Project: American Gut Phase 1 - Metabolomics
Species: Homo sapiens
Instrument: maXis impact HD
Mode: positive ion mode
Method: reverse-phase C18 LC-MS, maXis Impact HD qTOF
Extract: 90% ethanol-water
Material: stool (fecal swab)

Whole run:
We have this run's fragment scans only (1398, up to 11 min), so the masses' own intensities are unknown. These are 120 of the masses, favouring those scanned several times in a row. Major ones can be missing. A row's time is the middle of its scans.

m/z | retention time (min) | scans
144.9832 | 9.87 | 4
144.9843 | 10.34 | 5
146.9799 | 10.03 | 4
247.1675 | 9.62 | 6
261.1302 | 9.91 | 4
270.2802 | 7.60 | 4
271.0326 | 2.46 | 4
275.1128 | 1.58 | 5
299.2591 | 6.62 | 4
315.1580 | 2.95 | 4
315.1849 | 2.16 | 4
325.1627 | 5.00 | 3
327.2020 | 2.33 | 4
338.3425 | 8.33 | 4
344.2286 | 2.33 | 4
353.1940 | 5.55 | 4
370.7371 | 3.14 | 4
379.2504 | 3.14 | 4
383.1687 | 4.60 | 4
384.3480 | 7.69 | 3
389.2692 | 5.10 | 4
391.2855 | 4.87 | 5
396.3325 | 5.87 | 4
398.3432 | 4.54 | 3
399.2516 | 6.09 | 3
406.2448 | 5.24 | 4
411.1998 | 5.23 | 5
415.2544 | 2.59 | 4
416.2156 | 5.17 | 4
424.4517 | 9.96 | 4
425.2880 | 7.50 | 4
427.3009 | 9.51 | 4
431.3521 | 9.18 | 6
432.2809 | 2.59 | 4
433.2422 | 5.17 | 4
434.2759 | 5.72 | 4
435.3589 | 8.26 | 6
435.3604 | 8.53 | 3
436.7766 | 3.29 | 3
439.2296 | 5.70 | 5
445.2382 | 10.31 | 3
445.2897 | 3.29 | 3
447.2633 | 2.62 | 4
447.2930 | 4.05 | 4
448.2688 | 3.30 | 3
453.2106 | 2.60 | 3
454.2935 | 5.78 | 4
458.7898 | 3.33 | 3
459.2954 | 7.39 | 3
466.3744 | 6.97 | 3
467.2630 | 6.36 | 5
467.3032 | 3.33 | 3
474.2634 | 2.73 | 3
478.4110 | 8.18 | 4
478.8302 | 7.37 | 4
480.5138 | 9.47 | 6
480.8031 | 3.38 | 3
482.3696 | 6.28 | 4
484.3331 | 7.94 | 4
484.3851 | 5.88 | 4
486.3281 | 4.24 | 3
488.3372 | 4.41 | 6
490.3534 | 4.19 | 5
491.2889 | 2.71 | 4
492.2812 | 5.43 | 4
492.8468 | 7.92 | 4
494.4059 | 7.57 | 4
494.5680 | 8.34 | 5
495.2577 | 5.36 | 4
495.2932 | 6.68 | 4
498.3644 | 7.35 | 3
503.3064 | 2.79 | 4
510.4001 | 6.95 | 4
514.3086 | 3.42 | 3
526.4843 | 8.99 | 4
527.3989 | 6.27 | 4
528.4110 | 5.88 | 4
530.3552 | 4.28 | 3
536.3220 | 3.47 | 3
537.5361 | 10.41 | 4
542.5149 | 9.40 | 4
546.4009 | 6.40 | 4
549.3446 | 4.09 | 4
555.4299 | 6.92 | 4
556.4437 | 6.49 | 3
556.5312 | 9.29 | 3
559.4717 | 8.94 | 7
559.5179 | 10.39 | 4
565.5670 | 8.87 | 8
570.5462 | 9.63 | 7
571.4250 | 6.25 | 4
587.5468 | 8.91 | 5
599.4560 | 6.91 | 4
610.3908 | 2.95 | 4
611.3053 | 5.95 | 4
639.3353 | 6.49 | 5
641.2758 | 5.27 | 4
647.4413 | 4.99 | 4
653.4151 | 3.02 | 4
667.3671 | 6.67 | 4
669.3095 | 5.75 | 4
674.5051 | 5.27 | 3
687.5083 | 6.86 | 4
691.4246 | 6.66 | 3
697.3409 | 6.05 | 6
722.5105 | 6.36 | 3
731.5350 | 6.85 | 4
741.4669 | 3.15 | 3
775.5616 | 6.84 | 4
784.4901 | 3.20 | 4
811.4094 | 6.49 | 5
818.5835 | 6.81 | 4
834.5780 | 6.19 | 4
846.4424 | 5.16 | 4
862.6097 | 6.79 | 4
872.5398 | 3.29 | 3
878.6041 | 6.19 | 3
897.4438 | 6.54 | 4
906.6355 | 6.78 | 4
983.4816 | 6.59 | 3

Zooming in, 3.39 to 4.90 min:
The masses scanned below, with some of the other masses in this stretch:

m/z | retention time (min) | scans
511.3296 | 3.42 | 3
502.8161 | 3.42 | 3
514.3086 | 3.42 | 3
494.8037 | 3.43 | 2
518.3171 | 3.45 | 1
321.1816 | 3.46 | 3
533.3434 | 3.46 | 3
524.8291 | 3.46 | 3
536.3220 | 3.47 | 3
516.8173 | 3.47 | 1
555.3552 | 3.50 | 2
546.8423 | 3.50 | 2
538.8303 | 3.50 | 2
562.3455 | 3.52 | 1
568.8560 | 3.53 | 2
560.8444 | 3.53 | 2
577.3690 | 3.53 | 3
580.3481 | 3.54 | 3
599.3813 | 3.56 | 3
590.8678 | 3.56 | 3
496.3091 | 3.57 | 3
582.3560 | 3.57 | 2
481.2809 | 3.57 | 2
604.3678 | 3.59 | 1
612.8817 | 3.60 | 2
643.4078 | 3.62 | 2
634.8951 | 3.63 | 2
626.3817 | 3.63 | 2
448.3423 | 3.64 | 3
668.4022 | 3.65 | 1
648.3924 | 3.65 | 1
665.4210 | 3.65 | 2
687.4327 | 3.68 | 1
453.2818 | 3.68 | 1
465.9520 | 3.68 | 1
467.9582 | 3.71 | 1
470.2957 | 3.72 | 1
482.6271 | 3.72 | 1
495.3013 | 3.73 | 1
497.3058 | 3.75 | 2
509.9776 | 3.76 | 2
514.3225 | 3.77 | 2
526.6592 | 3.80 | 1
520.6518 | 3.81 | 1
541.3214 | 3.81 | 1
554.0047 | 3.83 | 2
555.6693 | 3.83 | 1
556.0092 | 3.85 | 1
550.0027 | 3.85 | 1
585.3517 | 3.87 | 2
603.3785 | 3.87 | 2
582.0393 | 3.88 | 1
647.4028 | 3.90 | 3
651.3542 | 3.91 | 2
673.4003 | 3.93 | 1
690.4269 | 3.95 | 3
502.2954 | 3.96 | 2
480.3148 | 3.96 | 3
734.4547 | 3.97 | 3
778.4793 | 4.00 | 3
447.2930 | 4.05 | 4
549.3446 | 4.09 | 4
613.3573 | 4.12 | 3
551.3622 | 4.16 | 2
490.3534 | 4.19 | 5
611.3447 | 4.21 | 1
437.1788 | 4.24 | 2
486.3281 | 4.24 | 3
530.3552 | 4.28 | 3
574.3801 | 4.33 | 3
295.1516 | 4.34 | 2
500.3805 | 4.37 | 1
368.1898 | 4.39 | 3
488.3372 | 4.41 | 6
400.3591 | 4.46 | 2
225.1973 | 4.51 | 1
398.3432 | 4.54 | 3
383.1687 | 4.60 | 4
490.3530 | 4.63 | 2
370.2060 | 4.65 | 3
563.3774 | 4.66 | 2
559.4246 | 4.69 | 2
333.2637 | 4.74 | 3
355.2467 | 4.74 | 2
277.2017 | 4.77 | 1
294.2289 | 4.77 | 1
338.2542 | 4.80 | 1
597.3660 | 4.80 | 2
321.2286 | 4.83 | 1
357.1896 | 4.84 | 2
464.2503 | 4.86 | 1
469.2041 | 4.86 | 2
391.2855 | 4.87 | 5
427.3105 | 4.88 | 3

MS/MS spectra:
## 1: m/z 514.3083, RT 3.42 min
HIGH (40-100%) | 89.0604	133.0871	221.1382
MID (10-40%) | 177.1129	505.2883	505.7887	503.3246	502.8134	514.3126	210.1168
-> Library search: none. No formula scored well. Small ions: 89.0604 C4H9O2+.

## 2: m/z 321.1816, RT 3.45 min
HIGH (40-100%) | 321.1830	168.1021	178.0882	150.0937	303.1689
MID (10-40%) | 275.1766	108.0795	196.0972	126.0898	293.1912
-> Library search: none. No formula scored well. Precursor loses CH2O2 to 275.1766.

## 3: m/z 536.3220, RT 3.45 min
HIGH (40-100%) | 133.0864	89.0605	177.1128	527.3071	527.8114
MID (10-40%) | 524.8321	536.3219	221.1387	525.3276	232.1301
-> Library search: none. No formula scored well. Small ions: 89.0605 C4H9O2+.

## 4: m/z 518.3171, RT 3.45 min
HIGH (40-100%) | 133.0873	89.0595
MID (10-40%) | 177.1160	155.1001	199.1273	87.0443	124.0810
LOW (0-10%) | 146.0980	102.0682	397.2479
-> Ion formula probably C22H48NO12+. A better scan would help confirm this.
Annotated peaks:
- 89.0595 = C4H9O2+
- 87.0443 = C4H7O2+

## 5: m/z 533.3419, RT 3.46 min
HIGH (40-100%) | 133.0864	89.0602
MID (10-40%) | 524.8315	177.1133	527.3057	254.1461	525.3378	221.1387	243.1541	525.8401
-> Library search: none. No formula scored well. Small ions: 89.0602 C4H9O2+.

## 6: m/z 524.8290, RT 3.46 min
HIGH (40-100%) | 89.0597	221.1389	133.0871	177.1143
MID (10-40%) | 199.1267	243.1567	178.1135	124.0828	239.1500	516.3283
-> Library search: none. No formula scored well. Small ions: 89.0597 C4H9O2+.

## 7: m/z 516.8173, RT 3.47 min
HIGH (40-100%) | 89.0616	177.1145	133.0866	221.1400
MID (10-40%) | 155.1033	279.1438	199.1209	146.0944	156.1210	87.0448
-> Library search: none. No formula scored well. Small ions: 87.0448 C4H7O2+.

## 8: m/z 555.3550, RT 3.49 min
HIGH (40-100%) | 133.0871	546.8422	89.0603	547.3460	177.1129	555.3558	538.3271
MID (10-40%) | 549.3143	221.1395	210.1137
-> Ion formula probably C30H51O9+. A better scan would help confirm this.

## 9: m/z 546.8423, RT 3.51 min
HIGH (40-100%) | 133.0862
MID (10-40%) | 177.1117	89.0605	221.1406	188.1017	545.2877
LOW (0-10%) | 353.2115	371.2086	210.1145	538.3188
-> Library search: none. No formula scored well. Small ions: 89.0605 C4H9O2+.

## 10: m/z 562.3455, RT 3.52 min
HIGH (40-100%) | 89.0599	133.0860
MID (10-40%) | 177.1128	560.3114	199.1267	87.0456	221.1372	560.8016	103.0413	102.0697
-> Ion formula probably C24H52NO13+.
Annotated peaks:
- 221.1372 = C10H21O5+
- 177.1128 = C8H17O4+
- 89.0599 = C4H9O2+
Chance of each structure for C24H48O13 [M+NH4]+:
- COC(=O)CCOCCOCCOCCOCCOCCOCCOCCOCCOCCOCCO, p=18%
- CCOC(=O)COCCOCCOCCOCCOCCOCCOCCOCCOCCOCCO (in silico), p=5%
- other, p=77%

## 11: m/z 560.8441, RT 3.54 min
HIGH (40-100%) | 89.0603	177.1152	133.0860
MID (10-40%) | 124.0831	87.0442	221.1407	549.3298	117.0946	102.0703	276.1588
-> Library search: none. No formula scored well. Small ions: 89.0603 C4H9O2+, 87.0442 C4H7O2+.

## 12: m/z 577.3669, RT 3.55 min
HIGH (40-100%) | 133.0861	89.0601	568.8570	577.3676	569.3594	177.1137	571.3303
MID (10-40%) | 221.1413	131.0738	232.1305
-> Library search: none. No formula scored well. Small ions: 89.0601 C4H9O2+.

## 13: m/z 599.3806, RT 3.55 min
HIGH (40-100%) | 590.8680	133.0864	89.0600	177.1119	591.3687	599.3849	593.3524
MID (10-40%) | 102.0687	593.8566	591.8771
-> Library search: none. No formula scored well. Small ions: 89.0600 C4H9O2+.

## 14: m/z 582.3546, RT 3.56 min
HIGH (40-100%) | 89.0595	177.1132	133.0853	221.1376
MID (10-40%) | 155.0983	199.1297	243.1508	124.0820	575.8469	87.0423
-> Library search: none. No formula scored well. Small ions: 89.0595 C4H9O2+.

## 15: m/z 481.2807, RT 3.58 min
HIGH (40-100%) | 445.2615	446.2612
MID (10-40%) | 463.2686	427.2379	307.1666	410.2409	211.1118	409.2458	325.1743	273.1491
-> Ion formula probably C26H41O8+. A better scan would help confirm this. Much of the strong signal is not assigned to this ion.

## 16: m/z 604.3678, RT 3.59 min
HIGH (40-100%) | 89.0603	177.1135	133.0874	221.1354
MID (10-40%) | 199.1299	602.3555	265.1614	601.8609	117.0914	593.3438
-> Ion formula probably C30H54NO11+. A better scan would help confirm this.

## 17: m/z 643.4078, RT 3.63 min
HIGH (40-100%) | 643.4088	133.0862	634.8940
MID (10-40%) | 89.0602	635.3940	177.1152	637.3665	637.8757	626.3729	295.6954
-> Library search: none. No formula scored well. Small ions: 89.0602 C4H9O2+.

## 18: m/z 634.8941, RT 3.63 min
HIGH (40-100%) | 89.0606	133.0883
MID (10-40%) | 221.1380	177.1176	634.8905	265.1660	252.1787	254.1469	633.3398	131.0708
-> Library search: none. No formula scored well. Small ions: 131.0708 C6H11O3+.

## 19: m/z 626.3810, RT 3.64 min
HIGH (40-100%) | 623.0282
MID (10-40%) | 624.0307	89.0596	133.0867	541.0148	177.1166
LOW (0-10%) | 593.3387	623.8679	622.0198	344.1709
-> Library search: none. No formula scored well. Small ions: 89.0596 C4H9O2+.

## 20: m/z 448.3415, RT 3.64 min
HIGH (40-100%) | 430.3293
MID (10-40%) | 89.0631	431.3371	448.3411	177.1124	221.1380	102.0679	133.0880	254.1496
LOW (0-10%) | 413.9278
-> Ion formula probably C27H46NO4+. Class: Steroids and steroid derivatives.
Annotated peaks:
- 448.3411 = C27H46NO4+ (precursor)
- 431.3371 = C27H45NO3+•
- 430.3293 = C27H44NO3+ loss of H2O
- 254.1496 = C14H22O4+•

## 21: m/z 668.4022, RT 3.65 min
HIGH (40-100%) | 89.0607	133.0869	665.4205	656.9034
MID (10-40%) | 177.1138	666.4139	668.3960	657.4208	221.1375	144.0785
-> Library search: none. No formula scored well.

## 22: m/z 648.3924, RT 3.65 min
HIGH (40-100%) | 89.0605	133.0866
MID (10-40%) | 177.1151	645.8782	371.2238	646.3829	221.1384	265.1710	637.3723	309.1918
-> Ion formula probably C32H58NO12+. A better scan would help confirm this.
Annotated peaks:
- 309.1918 = C14H29O7+
- 221.1384 = C10H21O5+
- 177.1151 = C11H15NO+•
- 89.0605 = C4H9O2+

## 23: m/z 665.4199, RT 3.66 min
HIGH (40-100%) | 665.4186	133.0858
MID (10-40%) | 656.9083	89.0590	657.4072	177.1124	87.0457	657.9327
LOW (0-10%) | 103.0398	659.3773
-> Ion formula probably C32H66KO11+. A better scan would help confirm this.
Annotated peaks:
- 665.4186 = C32H66KO11+ (precursor)
- 177.1124 = C8H17O4+
- 103.0398 = C4H7O3+
- 89.0590 = C4H9O2+
Chance of each structure for C32H66O11 [M+K]+:
- CCCCCCCCCCCCOCCOCCOCCOCCOCCOCCOCCOCCOCCOCCO, p=24%
- other, p=76%

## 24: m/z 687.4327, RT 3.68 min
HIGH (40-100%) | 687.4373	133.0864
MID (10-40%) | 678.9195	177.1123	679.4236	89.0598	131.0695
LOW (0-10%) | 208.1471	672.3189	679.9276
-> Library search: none. No formula scored well. Small ions: 89.0598 C4H9O2+.

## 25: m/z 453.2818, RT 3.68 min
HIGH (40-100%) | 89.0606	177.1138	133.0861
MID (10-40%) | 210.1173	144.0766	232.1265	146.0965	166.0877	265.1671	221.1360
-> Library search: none. No formula scored well. Small ions: 146.0965 C10H12N+.

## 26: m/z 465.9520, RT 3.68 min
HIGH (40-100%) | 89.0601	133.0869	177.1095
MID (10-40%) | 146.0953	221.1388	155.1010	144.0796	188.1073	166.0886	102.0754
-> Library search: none. No formula scored well. Small ions: 146.0953 C10H12N+, 89.0601 C4H9O2+.

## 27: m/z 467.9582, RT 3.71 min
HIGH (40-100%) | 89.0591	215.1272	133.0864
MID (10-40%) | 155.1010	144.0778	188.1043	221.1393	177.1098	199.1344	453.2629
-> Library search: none. No formula scored well. Small ions: 89.0591 C4H9O2+.

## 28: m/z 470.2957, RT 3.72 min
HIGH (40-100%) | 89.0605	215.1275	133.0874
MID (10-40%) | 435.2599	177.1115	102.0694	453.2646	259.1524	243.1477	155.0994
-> The ion is C21H44NO10+. A better scan would help confirm this.
Annotated peaks:
- 435.2599 = C21H39O9+ loss of H2O + NH3
- 215.1275 = C11H19O4+
- 177.1115 = C8H17O4+
- 89.0605 = C4H9O2+

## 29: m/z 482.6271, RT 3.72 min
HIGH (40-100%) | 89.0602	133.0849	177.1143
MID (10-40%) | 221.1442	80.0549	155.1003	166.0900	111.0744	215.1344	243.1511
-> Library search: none. No formula scored well. Small ions: 89.0602 C4H9O2+.

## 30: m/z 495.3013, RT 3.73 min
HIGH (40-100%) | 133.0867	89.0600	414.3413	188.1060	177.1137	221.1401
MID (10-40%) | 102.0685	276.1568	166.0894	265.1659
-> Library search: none. No formula scored well. Small ions: 89.0600 C4H9O2+.

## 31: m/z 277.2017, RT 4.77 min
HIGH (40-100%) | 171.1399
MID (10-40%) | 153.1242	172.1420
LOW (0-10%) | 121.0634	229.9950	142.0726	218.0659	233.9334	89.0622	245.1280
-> Ion formula probably C14H29O5+. A better scan would help confirm this. Much of the strong signal is not assigned to this ion.

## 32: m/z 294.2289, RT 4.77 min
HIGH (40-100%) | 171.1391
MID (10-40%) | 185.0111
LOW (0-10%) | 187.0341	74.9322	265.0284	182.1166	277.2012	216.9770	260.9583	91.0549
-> The ion is C14H32NO5+. Much of the strong signal is not assigned to this ion.

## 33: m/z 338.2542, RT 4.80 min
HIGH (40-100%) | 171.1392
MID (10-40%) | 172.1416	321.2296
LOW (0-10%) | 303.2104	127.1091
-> The ion is C16H36NO6+. This ion alone may not settle the call.

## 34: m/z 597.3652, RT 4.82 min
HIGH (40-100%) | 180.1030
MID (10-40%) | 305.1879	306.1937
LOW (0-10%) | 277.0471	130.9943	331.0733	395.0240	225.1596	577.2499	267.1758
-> Ion formula probably C33H49N4O6+.

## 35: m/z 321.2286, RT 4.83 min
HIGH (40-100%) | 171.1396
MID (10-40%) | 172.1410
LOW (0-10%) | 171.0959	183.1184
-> The ion is C16H33O6+. A better scan would help confirm this.

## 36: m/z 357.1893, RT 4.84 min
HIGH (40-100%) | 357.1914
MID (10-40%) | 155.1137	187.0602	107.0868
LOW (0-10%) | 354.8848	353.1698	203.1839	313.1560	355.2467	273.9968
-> Ion formula probably C18H29O7+. This ion alone may not settle the call.

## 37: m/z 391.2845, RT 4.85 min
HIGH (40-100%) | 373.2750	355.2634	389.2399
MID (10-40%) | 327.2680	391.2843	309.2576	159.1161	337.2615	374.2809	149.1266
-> Tentatively 12-Ketolithocholic acid, CC(CCC(=O)O)C1CCC2C3CCC4CC(O)CCC4(C)C3CC(=O)C12C or a related isomer (C24H38O4, [M+H]+).
Annotated peaks:
- 391.2843 = C24H39O4+ (precursor)
- 373.2750 = C24H37O3+ loss of H2O
- 355.2634 = C24H35O2+ loss of 2 H2O
- 327.2680 = C23H35O+ loss of CH2O2 + H2O
- 309.2576 = C23H33+
- 159.1161 = C12H15+
Chance of each structure for C24H38O4 [M+H]+:
- 12-Ketolithocholic acid, CC(CCC(=O)O)C1CCC2C3CCC4CC(O)CCC4(C)C3CC(=O)C12C, p=12%
- 3beta-Hydroxy-11-oxo-5beta-cholan-24-oic Acid, CC(CCC(=O)O)C1CCC2C3CCC4CC(O)CCC4(C)C3C(=O)CC12C, p=8%
- CC(CCC(=O)O)C1CCC2C3CCC4CCCCC4(C)C3C(=O)C(O)C12C, p=4%
- 3a,7k-chenodeoxy-cholic-acid, CC(CCC(=O)O)C1CCC2C3C(=O)CC4CC(O)CCC4(C)C3CCC12C, p=4%
- other, p=72%

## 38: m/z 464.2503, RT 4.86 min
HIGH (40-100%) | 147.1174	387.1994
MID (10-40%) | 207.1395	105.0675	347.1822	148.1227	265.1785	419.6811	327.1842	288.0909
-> Ion C21H38NO10+, likely [M+NH4]+ of C21H34O10; structure open. A better scan would help confirm this.
Annotated peaks:
- 387.1994 = C19H31O8+ loss of C2H7NO2
- 327.1842 = C20H25NO3+•
- 288.0909 = C8H18NO10+
- 265.1785 = C16H25O3+
- 147.1174 = C11H15+

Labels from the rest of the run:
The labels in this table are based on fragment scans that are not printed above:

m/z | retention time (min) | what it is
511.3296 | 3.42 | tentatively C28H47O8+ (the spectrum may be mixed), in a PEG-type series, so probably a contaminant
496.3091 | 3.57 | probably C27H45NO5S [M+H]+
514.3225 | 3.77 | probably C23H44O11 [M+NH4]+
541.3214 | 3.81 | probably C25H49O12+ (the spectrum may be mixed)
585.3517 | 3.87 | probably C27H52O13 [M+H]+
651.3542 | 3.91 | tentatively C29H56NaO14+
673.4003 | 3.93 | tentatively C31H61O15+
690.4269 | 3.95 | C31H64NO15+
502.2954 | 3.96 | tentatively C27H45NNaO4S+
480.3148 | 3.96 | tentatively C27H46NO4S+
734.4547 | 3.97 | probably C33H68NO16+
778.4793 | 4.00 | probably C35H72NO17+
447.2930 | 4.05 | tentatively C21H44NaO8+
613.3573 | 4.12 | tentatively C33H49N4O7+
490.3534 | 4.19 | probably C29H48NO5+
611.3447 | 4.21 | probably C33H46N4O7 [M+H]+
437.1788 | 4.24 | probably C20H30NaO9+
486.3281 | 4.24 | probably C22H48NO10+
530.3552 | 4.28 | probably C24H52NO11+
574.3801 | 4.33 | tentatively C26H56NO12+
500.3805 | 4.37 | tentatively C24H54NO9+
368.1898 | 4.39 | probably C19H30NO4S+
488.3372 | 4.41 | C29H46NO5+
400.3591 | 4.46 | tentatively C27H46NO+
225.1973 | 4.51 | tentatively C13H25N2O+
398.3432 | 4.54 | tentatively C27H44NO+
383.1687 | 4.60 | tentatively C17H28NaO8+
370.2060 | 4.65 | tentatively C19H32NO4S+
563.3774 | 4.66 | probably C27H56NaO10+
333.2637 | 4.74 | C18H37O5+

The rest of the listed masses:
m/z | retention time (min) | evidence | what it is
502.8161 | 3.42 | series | probably a PEG-type polymer or detergent, one of a series with steps of C2H4O
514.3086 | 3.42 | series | probably a PEG-type polymer or detergent, one of a series with steps of C2H4O
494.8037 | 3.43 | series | probably a PEG-type polymer or detergent, one of a series with steps of C2H4O
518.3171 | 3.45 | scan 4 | tentatively C22H48NO12+
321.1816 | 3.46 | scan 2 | unknown
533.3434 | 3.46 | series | probably a PEG-type polymer or detergent, one of a series with steps of C2H4O
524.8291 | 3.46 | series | probably a PEG-type polymer or detergent, one of a series with steps of C2H4O
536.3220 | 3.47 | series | probably a PEG-type polymer or detergent, one of a series with steps of C2H4O
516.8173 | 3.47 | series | probably a PEG-type polymer or detergent, one of a series with steps of C2H4O
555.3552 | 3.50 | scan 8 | tentatively C30H51O9+, in a PEG-type series, so probably a contaminant
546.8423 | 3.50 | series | probably a PEG-type polymer or detergent, one of a series with steps of C2H4O
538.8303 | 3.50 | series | probably a PEG-type polymer or detergent, one of a series with steps of C2H4O
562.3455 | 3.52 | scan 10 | tentatively C24H52NO13+
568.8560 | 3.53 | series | probably a PEG-type polymer or detergent, one of a series with steps of C2H4O
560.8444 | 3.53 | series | probably a PEG-type polymer or detergent, one of a series with steps of C2H4O
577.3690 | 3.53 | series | probably a PEG-type polymer or detergent, one of a series with steps of C2H4O
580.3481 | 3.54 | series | probably a PEG-type polymer or detergent, one of a series with steps of C2H4O
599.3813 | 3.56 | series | probably a PEG-type polymer or detergent, one of a series with steps of C2H4O
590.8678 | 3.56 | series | probably a PEG-type polymer or detergent, one of a series with steps of C2H4O
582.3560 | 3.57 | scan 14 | unknown
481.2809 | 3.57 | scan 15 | tentatively C26H41O8+ (the spectrum may be mixed)
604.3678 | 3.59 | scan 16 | tentatively C30H54NO11+
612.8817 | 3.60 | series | probably a PEG-type polymer or detergent, one of a series with steps of C2H4O
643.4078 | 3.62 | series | probably a PEG-type polymer or detergent, one of a series with steps of C2H4O
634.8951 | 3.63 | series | probably a PEG-type polymer or detergent, one of a series with steps of C2H4O
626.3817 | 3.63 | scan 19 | unknown
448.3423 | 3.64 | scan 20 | tentatively C27H46NO4+
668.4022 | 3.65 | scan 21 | unknown
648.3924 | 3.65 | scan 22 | tentatively C32H58NO12+
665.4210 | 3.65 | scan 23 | tentatively C32H66KO11+
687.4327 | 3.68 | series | probably a PEG-type polymer or detergent, one of a series with steps of C2H4O
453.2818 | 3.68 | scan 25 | unknown
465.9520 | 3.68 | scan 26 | unknown
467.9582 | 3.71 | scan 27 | unknown
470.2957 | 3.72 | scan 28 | probably C21H44NO10+
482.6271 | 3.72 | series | probably a PEG-type polymer or detergent, one of a series with steps of C2H4O
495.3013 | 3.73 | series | probably a PEG-type polymer or detergent, one of a series with steps of C2H4O
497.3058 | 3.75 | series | probably a PEG-type polymer or detergent, one of a series with steps of C2H4O
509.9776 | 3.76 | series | probably a PEG-type polymer or detergent, one of a series with steps of C2H4O
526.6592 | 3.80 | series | probably a PEG-type polymer or detergent, one of a series with steps of C2H4O
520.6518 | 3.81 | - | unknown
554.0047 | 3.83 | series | probably a PEG-type polymer or detergent, one of a series with steps of C2H4O
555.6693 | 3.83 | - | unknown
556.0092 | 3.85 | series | probably a PEG-type polymer or detergent, one of a series with steps of C2H4O
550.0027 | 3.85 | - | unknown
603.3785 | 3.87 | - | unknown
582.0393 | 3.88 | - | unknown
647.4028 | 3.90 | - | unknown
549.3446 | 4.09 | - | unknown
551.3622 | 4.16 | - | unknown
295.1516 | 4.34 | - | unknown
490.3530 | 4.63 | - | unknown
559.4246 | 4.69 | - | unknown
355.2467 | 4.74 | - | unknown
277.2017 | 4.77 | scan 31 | tentatively C14H29O5+ (the spectrum may be mixed)
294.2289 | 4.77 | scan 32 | probably C14H32NO5+ (the spectrum may be mixed)
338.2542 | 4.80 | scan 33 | probably C16H36NO6+
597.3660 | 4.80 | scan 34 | tentatively C33H49N4O6+
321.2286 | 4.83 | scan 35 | probably C16H33O6+
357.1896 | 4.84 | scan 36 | tentatively C18H29O7+
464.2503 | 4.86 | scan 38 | probably C21H34O10 [M+NH4]+
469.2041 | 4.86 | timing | probably [M+Na]+ of the molecule that gives 464.2503 (C21H34O10)
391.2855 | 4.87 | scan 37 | tentatively 12-Ketolithocholic acid or an isomer, C24H38O4 [M+H]+
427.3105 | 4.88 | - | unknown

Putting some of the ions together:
- At 4.86 min, 2 masses probably come from one molecule, C21H34O10: 464.2503 [M+NH4]+ and 469.2041 [M+Na]+.